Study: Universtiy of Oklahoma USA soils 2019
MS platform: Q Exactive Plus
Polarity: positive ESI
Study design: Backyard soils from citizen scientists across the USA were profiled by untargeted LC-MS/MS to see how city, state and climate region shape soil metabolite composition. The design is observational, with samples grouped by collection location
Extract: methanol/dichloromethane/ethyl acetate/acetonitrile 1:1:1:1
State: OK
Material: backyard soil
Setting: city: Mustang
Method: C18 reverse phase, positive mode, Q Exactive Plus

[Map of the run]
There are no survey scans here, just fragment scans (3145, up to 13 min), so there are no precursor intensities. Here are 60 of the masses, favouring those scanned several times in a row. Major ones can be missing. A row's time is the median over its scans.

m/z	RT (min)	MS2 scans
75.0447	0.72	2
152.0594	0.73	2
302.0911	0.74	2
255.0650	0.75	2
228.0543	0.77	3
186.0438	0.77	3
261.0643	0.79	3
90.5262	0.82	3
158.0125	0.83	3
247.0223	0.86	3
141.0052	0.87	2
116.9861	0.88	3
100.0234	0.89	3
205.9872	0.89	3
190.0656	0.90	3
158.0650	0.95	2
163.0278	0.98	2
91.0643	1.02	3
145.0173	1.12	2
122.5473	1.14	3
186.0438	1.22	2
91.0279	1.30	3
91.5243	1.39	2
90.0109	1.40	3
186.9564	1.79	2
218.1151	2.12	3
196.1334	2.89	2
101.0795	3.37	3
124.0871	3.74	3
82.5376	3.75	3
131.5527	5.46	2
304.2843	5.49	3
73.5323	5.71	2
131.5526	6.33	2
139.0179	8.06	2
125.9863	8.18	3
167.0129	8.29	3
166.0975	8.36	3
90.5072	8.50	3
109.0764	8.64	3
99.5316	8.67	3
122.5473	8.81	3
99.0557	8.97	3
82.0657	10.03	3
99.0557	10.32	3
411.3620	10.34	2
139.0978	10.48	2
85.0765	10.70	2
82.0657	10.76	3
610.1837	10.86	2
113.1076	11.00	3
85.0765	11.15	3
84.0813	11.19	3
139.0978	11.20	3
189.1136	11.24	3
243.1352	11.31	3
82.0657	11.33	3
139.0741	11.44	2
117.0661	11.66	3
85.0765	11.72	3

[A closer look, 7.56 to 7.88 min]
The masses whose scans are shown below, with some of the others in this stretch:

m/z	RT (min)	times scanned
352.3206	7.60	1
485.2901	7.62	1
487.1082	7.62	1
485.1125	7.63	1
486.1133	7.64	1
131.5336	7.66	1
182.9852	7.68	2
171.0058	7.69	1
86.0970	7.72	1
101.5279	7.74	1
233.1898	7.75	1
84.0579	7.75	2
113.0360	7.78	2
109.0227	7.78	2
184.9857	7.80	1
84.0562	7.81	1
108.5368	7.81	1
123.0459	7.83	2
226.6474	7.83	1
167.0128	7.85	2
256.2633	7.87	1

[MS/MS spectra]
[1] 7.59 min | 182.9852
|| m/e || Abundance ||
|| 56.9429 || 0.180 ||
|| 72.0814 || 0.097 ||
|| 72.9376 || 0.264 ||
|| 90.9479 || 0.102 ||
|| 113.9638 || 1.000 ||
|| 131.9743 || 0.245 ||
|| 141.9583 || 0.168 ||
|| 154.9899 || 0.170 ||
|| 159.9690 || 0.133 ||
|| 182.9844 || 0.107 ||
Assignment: Likely inorganic or metal-containing ion.

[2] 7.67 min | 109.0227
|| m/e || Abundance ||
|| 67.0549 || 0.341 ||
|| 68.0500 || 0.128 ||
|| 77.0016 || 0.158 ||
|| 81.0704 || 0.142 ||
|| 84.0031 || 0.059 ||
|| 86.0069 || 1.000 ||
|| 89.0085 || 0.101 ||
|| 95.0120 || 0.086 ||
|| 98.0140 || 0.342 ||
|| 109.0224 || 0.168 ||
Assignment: Unknown.

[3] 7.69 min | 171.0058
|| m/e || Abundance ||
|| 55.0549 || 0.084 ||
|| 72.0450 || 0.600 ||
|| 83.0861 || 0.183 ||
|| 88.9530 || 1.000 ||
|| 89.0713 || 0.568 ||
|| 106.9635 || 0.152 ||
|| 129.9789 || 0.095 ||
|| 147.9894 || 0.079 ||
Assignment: Composition C8H4NaO3+; not identified further. This ion alone may not settle the call. Some main peaks are unassigned, so the spectrum may be mixed.

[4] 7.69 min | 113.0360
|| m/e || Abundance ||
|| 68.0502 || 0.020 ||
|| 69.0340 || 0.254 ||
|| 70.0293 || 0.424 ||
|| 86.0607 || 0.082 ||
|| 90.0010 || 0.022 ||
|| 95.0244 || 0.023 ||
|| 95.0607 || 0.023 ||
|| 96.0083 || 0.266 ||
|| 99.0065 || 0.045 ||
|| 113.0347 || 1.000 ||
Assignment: Tentatively Uracil, O=c1cc[nH]c(=O)[nH]1 (C4H4N2O2, [M+H]+).
Assigned peaks:
- m/z 113.0347 precursor
- m/z 96.0083 C4H2NO2+
- m/z 95.0244 C4H3N2O+
- m/z 70.0293 C3H4NO+
Ranked candidates for C4H4N2O2 [M+H]+:
- Uracil, O=c1cc[nH]c(=O)[nH]1, p=0.52
- none of these, p=0.48

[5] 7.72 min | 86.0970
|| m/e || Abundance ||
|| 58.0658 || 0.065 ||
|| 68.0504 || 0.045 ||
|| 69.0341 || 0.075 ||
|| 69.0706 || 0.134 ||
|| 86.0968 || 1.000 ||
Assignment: Likely formula C5H11N ([M+H]+, ion C5H12N+).
Assigned peaks:
- m/z 86.0968 precursor
- m/z 69.0706 C5H9+
- m/z 58.0658 C3H8N+
Ranked candidates for C5H11N [M+H]+:
- Piperidine, C1CCNCC1, p=0.41
- 3-methylbutan-1-imine, CC(C)CC=N, p=0.10
- 2-methylbutan-1-imine, CCC(C)C=N, p=0.04
- none of these, p=0.45

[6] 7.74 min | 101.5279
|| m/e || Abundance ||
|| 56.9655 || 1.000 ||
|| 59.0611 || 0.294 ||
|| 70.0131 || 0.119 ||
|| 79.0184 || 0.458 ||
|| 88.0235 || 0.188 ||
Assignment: Unknown.

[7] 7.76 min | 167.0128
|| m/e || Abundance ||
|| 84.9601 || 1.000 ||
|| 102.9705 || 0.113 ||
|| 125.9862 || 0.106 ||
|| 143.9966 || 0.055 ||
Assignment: Reads as calcium adduct ion (CaC5H7N2O2+).

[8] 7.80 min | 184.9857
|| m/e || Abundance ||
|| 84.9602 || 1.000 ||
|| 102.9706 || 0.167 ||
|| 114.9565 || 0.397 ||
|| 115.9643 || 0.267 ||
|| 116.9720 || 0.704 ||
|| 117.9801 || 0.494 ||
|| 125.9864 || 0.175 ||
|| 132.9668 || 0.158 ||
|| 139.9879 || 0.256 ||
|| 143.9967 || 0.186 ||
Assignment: Likely inorganic or metal-containing ion.

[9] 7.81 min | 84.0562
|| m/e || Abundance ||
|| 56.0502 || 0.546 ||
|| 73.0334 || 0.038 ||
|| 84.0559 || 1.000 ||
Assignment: Tentative composition C3H6N3+. This scan alone may not settle the call.

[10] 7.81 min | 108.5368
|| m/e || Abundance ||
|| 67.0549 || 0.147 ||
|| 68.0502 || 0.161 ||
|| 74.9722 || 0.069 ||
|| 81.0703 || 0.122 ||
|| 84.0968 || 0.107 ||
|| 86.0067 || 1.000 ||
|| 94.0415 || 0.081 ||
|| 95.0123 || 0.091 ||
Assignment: Unknown.

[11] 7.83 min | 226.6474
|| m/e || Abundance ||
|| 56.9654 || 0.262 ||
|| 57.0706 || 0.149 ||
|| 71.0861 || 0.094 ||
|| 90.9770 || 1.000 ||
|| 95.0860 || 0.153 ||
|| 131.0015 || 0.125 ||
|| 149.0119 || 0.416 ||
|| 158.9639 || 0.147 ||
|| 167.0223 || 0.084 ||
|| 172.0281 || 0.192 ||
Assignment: No annotation.

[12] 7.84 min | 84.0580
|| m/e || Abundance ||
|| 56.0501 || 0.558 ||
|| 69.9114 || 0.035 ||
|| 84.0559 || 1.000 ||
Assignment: Tentative composition C3H6N3+.

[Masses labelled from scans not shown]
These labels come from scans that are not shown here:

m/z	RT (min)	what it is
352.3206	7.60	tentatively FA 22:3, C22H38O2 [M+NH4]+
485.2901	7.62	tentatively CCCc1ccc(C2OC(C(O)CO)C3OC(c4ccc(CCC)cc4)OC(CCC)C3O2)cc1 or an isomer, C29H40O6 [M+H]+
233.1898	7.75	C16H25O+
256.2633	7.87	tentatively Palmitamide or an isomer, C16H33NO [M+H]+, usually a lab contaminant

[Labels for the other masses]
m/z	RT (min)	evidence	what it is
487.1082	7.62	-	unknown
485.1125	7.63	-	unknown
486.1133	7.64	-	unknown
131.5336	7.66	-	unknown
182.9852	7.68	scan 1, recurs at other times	probably an inorganic or metal-containing ion (perhaps background, or a peak's tail)
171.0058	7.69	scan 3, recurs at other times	probably C8H4NaO3+ (the spectrum may be mixed) (perhaps background, or a peak's tail)
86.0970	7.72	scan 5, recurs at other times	probably C5H11N [M+H]+ (perhaps background, or a peak's tail)
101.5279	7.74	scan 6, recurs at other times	unknown (perhaps background, or a peak's tail)
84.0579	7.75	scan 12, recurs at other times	tentatively C3H6N3+ (perhaps background, or a peak's tail)
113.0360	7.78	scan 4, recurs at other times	tentatively Uracil, C4H4N2O2 [M+H]+ (perhaps background, or a peak's tail)
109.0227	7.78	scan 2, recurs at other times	unknown (perhaps background, or a peak's tail)
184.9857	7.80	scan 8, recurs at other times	probably an inorganic or metal-containing ion (perhaps background, or a peak's tail)
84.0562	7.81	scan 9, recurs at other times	tentatively C3H6N3+ (perhaps background, or a peak's tail)
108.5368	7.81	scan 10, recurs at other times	unknown (perhaps background, or a peak's tail)
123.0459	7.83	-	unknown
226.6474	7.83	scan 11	unknown
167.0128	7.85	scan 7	probably a calcium adduct ion